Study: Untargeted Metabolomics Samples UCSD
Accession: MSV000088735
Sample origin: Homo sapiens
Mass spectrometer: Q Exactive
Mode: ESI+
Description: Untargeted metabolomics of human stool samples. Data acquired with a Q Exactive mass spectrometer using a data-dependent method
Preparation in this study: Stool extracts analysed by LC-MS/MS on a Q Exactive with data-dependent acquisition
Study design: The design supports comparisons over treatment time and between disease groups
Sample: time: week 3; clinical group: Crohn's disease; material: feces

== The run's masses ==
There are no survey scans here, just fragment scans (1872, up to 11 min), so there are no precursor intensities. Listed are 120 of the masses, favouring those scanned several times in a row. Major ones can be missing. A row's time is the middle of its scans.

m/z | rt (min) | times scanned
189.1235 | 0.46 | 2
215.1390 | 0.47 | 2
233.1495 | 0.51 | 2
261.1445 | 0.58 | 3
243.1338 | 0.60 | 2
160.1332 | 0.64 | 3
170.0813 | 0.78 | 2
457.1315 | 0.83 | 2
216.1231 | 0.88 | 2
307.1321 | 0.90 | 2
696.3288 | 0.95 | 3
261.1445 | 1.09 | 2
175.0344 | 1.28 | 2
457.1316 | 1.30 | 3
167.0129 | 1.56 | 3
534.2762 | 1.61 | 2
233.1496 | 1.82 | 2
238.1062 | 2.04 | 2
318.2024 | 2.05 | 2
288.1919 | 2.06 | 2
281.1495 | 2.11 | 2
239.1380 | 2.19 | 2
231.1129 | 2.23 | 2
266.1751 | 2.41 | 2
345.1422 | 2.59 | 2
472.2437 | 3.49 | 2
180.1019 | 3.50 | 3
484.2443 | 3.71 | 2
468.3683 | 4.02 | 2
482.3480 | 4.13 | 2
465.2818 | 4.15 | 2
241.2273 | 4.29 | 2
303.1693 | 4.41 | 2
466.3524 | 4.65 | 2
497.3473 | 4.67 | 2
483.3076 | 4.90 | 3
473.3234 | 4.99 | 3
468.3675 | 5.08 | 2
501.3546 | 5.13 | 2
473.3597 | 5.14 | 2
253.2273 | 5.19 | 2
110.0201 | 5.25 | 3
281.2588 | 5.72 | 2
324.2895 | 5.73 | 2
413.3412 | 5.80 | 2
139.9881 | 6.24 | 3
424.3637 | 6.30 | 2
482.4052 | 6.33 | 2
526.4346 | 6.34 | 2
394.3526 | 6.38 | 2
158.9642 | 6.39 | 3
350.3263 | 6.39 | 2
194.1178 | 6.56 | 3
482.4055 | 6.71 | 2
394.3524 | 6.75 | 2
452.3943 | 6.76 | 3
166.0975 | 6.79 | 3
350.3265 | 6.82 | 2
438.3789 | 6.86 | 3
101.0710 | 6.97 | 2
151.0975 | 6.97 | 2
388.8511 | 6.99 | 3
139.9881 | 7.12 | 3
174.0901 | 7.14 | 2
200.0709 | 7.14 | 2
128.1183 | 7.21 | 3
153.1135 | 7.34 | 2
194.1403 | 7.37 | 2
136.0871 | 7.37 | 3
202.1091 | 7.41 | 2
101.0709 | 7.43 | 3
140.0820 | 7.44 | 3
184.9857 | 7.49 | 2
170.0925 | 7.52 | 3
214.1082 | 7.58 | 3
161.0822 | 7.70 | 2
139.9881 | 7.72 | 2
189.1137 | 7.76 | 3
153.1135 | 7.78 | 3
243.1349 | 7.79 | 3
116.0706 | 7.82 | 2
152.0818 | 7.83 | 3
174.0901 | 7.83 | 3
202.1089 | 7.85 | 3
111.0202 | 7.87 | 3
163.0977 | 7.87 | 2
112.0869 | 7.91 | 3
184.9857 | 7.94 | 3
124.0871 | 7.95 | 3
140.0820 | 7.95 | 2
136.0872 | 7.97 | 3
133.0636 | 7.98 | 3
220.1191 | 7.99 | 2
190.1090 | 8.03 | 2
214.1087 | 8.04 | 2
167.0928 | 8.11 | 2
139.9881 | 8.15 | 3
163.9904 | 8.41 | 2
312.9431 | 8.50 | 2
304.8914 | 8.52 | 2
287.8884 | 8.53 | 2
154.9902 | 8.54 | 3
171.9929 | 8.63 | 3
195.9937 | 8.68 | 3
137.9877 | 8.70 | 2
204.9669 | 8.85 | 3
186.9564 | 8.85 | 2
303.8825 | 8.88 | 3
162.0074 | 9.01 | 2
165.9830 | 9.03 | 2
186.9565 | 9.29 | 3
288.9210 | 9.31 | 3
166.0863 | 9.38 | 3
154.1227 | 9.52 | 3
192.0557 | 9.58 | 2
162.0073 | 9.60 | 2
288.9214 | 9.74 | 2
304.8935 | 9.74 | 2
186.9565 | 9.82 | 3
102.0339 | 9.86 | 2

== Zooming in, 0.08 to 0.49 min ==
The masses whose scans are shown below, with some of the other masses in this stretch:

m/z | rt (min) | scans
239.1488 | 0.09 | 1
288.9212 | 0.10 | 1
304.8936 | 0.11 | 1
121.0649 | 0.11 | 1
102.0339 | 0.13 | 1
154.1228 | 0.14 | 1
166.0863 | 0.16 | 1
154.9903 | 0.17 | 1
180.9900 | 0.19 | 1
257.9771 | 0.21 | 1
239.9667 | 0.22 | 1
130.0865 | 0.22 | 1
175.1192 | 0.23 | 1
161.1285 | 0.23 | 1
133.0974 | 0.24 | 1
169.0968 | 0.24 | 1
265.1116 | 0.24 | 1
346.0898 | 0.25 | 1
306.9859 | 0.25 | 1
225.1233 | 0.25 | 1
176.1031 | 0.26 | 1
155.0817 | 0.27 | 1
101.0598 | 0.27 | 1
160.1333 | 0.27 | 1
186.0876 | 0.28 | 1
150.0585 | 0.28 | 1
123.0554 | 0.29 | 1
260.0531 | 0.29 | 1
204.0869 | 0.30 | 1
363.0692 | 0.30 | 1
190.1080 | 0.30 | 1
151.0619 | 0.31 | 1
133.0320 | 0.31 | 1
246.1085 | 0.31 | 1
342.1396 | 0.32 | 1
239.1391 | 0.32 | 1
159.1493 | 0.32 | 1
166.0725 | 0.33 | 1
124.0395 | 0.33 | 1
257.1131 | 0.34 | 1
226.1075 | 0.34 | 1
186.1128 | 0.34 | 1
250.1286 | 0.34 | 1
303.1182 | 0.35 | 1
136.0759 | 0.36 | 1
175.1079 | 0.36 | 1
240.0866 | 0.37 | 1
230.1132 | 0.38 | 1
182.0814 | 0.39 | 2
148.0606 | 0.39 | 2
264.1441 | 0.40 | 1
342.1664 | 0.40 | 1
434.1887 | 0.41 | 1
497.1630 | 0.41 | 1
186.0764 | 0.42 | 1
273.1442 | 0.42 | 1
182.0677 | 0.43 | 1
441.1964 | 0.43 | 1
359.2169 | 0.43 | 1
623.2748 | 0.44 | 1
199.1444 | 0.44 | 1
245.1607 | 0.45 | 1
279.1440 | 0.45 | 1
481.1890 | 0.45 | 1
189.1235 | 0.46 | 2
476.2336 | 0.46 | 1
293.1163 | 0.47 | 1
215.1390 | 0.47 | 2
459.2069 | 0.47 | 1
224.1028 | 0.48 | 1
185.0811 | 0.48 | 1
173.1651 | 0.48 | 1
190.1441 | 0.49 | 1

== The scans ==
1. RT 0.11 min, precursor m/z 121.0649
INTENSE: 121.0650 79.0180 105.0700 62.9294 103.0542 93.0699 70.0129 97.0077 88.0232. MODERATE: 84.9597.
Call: The ion is C8H9O+.

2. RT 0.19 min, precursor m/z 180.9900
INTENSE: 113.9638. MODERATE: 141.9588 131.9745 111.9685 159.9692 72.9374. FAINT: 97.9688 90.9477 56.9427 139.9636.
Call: Likely inorganic or metal-containing ion.

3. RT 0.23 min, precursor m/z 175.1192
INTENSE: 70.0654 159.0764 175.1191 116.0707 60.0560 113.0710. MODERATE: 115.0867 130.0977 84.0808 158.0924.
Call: The ion is C6H15N4O2+. Class: Carboxylic acids and derivatives.

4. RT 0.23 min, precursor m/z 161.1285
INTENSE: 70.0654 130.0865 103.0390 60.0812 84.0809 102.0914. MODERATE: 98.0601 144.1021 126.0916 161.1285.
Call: The ion is C7H17N2O2+.

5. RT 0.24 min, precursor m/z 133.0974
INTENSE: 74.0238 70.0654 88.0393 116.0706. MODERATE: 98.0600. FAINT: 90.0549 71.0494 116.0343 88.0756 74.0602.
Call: The ion is C5H13N2O2+. Class: Carboxylic acids and derivatives.

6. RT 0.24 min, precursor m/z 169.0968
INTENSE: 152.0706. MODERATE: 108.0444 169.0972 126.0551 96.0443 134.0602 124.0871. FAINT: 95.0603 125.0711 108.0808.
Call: The ion is C8H13N2O2+.

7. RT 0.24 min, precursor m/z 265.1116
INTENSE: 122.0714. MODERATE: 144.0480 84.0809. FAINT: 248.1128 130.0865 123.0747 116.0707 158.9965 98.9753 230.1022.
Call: The ion is C12H17N4OS+. Class: Diazines.

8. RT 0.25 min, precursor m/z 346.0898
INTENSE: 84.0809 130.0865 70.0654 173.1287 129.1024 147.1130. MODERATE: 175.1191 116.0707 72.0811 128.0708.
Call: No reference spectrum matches. No formula scored well. Fragments with one fitting formula: 147.1130 C6H15N2O2+, 130.0865 C6H12NO2+, 129.1024 C6H13N2O+, 84.0809 C5H10N+, 70.0654 C4H8N+. Often a marker: 84.0809 (lysine or pipecolate immonium), 70.0654 (proline immonium); isomers are possible.

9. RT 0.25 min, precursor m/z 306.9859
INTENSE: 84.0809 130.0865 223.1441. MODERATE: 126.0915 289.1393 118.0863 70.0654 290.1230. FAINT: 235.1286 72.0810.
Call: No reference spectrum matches. No formula scored well. Fragments with one fitting formula: 84.0809 C5H10N+, 72.0810 C4H10N+, 70.0654 C4H8N+. Often a marker: 84.0809 (lysine or pipecolate immonium); isomers are possible.

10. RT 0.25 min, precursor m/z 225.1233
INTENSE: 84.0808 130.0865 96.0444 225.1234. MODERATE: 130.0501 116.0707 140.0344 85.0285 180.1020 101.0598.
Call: The ion is C11H17N2O3+. Class: Carboxylic acids and derivatives.

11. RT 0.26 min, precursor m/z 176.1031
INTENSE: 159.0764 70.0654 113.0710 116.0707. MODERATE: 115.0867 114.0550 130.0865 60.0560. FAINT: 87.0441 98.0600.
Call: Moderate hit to Citrulline, NC(=O)NCCCC(N)C(=O)O; C6H13N3O3 as [M+H]+. The formula is firmer than the structure. Compound class: Carboxylic acids and derivatives.

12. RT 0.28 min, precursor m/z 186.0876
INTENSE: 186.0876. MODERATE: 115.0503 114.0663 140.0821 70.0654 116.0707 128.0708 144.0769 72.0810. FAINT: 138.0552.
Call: Ion formula probably C7H12N3O3+.

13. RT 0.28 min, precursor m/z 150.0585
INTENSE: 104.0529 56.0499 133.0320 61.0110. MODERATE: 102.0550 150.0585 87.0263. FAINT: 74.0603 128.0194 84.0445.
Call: Methionine, C5H11NO2S, [M+H]+, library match (level 2). SMILES CSCCC(N)C(=O)O. Belongs to Organic acids and derivatives / Carboxylic acids and derivatives.

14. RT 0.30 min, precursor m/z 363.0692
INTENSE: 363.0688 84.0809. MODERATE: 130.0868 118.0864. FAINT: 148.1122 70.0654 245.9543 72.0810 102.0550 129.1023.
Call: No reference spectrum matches. No formula scored well. Fragments with one fitting formula: 148.1122 C10H14N+, 130.0868 C6H12NO2+, 118.0864 C5H12NO2+, 84.0809 C5H10N+, 70.0654 C4H8N+. Often a marker: 84.0809 (lysine or pipecolate immonium), 70.0654 (proline immonium); isomers are possible.

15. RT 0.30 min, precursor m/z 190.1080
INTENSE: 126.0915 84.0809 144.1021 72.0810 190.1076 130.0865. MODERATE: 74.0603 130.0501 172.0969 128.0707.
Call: The ion is C8H16NO4+. Class: Carboxylic acids and derivatives.

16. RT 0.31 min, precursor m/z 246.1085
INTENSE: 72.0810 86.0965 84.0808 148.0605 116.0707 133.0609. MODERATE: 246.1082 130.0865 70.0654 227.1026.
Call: The ion is C9H16N3O5+.

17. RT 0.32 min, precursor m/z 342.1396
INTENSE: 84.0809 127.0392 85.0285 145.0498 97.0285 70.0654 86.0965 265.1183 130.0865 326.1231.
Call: The ion is C12H24NO10+.

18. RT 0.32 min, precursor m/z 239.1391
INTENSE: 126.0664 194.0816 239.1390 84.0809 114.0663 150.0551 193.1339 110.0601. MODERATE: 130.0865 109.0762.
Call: The ion is C12H19N2O3+.

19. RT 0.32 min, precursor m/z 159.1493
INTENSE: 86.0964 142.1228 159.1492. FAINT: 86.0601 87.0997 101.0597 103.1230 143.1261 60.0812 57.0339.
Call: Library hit: C3:0 Cadaverine; C8H18N2O; [M+H]+; CCC(=O)NCCCCCN. Regioisomers cannot be ruled out by MS2.

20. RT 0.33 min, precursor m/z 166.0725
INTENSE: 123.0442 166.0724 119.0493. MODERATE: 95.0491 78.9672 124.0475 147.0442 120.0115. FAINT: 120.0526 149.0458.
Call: Ion formula probably C6H8N5O+.

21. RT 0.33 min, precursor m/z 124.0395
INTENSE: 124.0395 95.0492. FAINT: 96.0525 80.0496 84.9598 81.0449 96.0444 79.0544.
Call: Ion formula probably C6H6NO2+.

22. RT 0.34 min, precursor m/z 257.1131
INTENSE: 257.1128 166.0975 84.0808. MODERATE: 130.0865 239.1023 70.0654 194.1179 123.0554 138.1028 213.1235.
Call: Ion formula probably C11H17N2O5+. This spectrum alone may not be enough to confirm it.
Structure candidates for C11H16N2O5 [M+H]+, most likely first: 0.25 1-(beta-Ribofuranosyl)-1,4-dihydronicotinamide, NC(=O)C1=CN(C2OC(CO)C(O)C2O)C=CC1; 0.04 O=C(NC1OC(CO)C(O)C1O)C1C=NC=CC1; 0.71 none of these

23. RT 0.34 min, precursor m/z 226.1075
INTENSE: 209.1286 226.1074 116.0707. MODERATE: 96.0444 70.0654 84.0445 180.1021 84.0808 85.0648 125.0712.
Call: C11H16NO4+; most likely C11H15NO4 as [M+H]+. No structure assigned.

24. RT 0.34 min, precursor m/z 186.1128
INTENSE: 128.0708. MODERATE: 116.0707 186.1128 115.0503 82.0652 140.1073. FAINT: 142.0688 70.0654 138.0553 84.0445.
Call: The ion is C9H16NO3+. Class: Carboxylic acids and derivatives.

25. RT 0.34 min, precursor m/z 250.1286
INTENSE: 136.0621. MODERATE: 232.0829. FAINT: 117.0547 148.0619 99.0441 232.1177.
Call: The ion is C10H20NO6+. This scan alone may not settle the call. Some main peaks are unassigned, so the spectrum may be mixed.

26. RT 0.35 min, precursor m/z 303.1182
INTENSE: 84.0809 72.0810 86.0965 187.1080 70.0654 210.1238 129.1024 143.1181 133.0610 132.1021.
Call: C12H19N2O7+ fits the precursor's mass; [M+H]+ of C12H18N2O7. Structure not assigned.

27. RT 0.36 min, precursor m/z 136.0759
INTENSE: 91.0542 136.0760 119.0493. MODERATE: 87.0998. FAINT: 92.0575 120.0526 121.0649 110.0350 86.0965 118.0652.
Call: The ion is C8H10NO+. May be an in-source fragment.

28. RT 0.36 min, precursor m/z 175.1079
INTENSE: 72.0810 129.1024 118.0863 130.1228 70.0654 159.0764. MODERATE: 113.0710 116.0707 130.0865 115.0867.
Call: Level 3: C7H14N2O3 | [M+H]+ | Gly-Val or isomer | CC(C)C(NC(=O)CN)C(=O)O. (Carboxylic acids and derivatives)

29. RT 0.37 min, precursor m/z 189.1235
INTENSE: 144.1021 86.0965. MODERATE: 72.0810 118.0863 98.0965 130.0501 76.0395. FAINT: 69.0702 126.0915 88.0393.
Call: C8H17N2O3+; most likely C8H16N2O3 as [M+H]+. No structure assigned. Class: Carboxylic acids and derivatives.
Structure candidates for C8H16N2O3 [M+H]+, most likely first: 0.14 Ala-Val, CC(N)C(=O)NC(C(=O)O)C(C)C; 0.04 2-(3-aminopropanoylamino)-3-methylbutanoic acid, CC(C)C(NC(=O)CCN)C(=O)O; 0.82 none of these

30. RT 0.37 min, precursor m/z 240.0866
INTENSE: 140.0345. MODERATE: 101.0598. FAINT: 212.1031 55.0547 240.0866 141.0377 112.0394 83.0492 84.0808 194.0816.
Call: C11H14NO5+; most likely C11H13NO5 as [M+H]+. No structure assigned. Class: Pyridines and derivatives.

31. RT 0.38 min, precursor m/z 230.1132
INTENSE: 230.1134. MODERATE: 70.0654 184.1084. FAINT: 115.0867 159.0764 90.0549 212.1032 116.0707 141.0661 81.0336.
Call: C9H16N3O4+; most likely C9H15N3O4 as [M+H]+. No structure assigned.

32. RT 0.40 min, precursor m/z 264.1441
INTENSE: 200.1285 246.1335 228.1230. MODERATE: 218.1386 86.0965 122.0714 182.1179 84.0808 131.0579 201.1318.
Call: C11H22NO6+; most likely C11H21NO6 as [M+H]+. No structure assigned. Class: Carboxylic acids and derivatives.
Structure candidates for C11H21NO6 [M+H]+, most likely first: 0.19 CC(C)CC(NCC(=O)C(O)C(O)CO)C(=O)O; 0.06 CC(C)CC(NCC1(O)OCC(O)C1O)C(=O)O (in silico); 0.75 none of these

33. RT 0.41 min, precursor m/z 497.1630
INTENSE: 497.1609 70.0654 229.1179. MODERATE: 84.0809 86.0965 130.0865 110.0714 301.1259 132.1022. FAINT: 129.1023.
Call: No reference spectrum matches. No formula scored well. Fragments with one fitting formula: 130.0865 C6H12NO2+, 110.0714 C5H8N3+, 86.0965 C5H12N+, 84.0809 C5H10N+, 70.0654 C4H8N+. Often a marker: 110.0714 (histidine immonium), 86.0965 (leucine or isoleucine immonium), 84.0809 (lysine or pipecolate immonium); isomers are possible.

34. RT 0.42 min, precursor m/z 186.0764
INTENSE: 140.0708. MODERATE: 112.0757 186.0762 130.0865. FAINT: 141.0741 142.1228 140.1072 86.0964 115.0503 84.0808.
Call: The ion is C8H12NO4+.
Structure candidates for C8H11NO4 [M+H]+, most likely first: 0.23 1-(2-oxopropanoyl)pyrrolidine-2-carboxylic acid, CC(=O)C(=O)N1CCCC1C(=O)O; 0.77 none of these

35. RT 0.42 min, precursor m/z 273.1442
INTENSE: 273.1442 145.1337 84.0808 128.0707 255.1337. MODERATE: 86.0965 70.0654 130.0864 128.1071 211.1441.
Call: C12H21N2O5+; most likely C12H20N2O5 as [M+H]+. No structure assigned.
Structure candidates for C12H20N2O5 [M+H]+, most likely first: 0.07 NCCCCC(NC(=O)CC=CCC(=O)O)C(=O)O (in silico); 0.03 NC(CCCCNC(=O)CC=CCC(=O)O)C(=O)O (in silico); 0.03 CC(=O)NCCCCCNC(=O)CCC(=O)C(=O)O (in silico); 0.87 none of these

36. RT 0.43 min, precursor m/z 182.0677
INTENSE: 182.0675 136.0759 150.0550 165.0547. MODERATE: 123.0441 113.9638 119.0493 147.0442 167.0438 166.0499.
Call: C6H8N5O2+; most likely C6H7N5O2 as [M+H]+. No structure assigned.

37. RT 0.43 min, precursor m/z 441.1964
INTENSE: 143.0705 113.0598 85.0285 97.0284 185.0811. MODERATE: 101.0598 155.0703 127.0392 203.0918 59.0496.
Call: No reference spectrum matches. No formula scored well. Fragments with one fitting formula: 143.0705 C7H11O3+, 113.0598 C6H9O2+, 101.0598 C5H9O2+, 97.0284 C5H5O2+, 85.0285 C4H5O2+.

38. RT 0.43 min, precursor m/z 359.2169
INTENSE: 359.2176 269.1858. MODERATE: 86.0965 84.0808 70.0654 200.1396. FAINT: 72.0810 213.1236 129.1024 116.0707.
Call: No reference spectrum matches. Candidate ion formulas, none certain: C17H31N2O6+, score 0.11. Fragments with one fitting formula: 129.1024 C6H13N2O+, 86.0965 C5H12N+, 84.0808 C5H10N+, 72.0810 C4H10N+, 70.0654 C4H8N+. Often a marker: 86.0965 (leucine or isoleucine immonium), 84.0808 (lysine or pipecolate immonium), 70.0654 (proline immonium); isomers are possible.

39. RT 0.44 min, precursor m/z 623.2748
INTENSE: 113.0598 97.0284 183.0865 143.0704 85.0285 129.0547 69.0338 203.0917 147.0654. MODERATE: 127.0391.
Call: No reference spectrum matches. Candidate ion formulas, none certain: C24H47O18+, score 0.40; C37H39N2O7+, score 0.16. Fragments with one fitting formula: 143.0704 C7H11O3+, 129.0547 C6H9O3+, 113.0598 C6H9O2+, 97.0284 C5H5O2+, 85.0285 C4H5O2+.

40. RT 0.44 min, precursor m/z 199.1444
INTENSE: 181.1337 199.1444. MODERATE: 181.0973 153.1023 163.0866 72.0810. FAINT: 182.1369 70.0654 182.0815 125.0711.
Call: Ion formula probably C10H19N2O2+.

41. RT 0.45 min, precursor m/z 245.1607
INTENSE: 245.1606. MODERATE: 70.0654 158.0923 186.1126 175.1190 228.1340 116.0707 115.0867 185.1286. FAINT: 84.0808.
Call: [M+H]+ of C10H20N4O3. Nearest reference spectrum C4:0 N-Acyl Arginine, CCCC(=O)NC(CCCN=C(N)N)C(=O)O; the fit is partial, so an isomer is as likely.

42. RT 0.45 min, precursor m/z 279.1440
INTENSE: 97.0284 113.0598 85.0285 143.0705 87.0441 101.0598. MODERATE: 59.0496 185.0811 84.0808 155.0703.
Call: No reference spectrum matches. No formula scored well. Fragments with one fitting formula: 143.0705 C7H11O3+, 113.0598 C6H9O2+, 101.0598 C5H9O2+, 87.0441 C4H7O2+, 85.0285 C4H5O2+.

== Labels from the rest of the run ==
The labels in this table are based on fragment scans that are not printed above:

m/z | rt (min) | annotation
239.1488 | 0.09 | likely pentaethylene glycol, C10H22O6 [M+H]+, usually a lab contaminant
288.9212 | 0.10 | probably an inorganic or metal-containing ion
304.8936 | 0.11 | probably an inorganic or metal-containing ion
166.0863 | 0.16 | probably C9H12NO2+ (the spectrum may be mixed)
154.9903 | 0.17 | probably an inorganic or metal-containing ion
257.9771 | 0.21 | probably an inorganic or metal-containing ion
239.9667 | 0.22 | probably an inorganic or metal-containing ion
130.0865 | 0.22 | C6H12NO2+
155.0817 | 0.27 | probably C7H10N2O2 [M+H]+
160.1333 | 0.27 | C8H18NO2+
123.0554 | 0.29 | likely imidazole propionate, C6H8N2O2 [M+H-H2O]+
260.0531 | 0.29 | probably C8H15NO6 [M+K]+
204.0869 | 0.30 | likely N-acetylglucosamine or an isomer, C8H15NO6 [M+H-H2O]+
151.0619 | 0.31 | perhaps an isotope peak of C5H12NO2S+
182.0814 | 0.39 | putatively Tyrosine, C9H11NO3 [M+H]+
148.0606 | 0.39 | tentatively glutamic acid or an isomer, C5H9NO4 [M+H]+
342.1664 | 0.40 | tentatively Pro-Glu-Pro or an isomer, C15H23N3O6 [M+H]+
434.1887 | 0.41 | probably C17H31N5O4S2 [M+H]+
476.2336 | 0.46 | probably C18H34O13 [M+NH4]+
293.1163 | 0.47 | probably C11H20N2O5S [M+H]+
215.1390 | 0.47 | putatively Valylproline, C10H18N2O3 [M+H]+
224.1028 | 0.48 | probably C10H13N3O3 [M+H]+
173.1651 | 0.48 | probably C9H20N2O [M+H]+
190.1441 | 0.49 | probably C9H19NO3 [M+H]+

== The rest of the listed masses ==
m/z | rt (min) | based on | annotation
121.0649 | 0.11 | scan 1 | probably C8H9O+
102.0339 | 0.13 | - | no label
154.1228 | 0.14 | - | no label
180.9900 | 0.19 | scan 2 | probably an inorganic or metal-containing ion
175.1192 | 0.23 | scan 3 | C6H15N4O2+
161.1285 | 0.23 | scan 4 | C7H17N2O2+
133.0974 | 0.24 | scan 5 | C5H13N2O2+
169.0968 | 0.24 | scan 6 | C8H13N2O2+
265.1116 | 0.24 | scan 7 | C12H17N4OS+
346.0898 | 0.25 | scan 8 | no label
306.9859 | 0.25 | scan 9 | no label
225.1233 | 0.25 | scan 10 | C11H17N2O3+
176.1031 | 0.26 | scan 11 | tentatively Citrulline or an isomer, C6H13N3O3 [M+H]+
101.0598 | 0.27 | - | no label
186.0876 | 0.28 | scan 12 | tentatively C7H12N3O3+
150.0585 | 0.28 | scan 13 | putatively Methionine, C5H11NO2S [M+H]+
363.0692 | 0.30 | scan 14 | no label
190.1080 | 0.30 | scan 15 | C8H16NO4+
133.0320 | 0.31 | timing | probably [M+H-NH3]+ of the molecule that gives 150.0585 (putatively Methionine)
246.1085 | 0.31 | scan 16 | C9H16N3O5+
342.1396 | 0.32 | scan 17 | C12H24NO10+
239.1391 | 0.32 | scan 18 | C12H19N2O3+
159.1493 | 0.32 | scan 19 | putatively C3:0 Cadaverine, C8H18N2O [M+H]+
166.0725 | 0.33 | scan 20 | tentatively C6H8N5O+
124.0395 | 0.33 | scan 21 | tentatively C6H6NO2+
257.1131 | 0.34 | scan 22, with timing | probably [M+NH4]+ of the molecule that gives 240.0866 (C11H13NO5)
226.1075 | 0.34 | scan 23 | probably C11H15NO4 [M+H]+
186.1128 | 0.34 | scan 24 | C9H16NO3+
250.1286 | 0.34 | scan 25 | probably C10H20NO6+ (the spectrum may be mixed)
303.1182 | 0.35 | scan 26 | probably C12H18N2O7 [M+H]+
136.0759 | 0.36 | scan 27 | C8H10NO+
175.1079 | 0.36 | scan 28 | tentatively Gly-Val or an isomer, C7H14N2O3 [M+H]+
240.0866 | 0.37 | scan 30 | probably C11H13NO5 [M+H]+
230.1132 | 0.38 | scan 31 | probably C9H15N3O4 [M+H]+
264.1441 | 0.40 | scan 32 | probably C11H21NO6 [M+H]+
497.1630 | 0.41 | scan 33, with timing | probably [M+K]+ of the molecule that gives 476.2336 (C18H34O13)
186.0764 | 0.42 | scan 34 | C8H12NO4+
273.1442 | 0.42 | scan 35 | probably C12H20N2O5 [M+H]+
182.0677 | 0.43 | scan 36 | probably C6H7N5O2 [M+H]+
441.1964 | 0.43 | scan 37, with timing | probably [M+H-H2O]+ of the molecule that gives 476.2336 (C18H34O13)
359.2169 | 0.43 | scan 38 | no label
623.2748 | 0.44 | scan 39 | no label
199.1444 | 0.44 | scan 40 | tentatively C10H19N2O2+
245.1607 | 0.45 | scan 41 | tentatively C4:0 N-Acyl Arginine or an isomer, C10H20N4O3 [M+H]+
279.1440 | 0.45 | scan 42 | no label
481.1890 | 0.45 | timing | probably [M+Na]+ of the molecule that gives 476.2336 (C18H34O13)
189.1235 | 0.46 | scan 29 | probably C8H16N2O3 [M+H]+
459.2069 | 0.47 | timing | probably [M+H]+ of the molecule that gives 476.2336 (C18H34O13)
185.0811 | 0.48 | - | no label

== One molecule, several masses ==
- At 0.28 min, 2 masses probably come from one molecule, putatively Methionine (C5H11NO2S): 150.0585 [M+H]+ and 133.0320 [M+H-NH3]+.
- At 0.37 min, 2 masses probably come from one molecule, C11H13NO5: 240.0866 [M+H]+ and 257.1131 [M+NH4]+.
- At 0.46 min, 5 masses probably come from one molecule, C18H34O13: 476.2336 [M+NH4]+, 459.2069 [M+H]+, 481.1890 [M+Na]+, 497.1630 [M+K]+ and 441.1964 [M+H-H2O]+.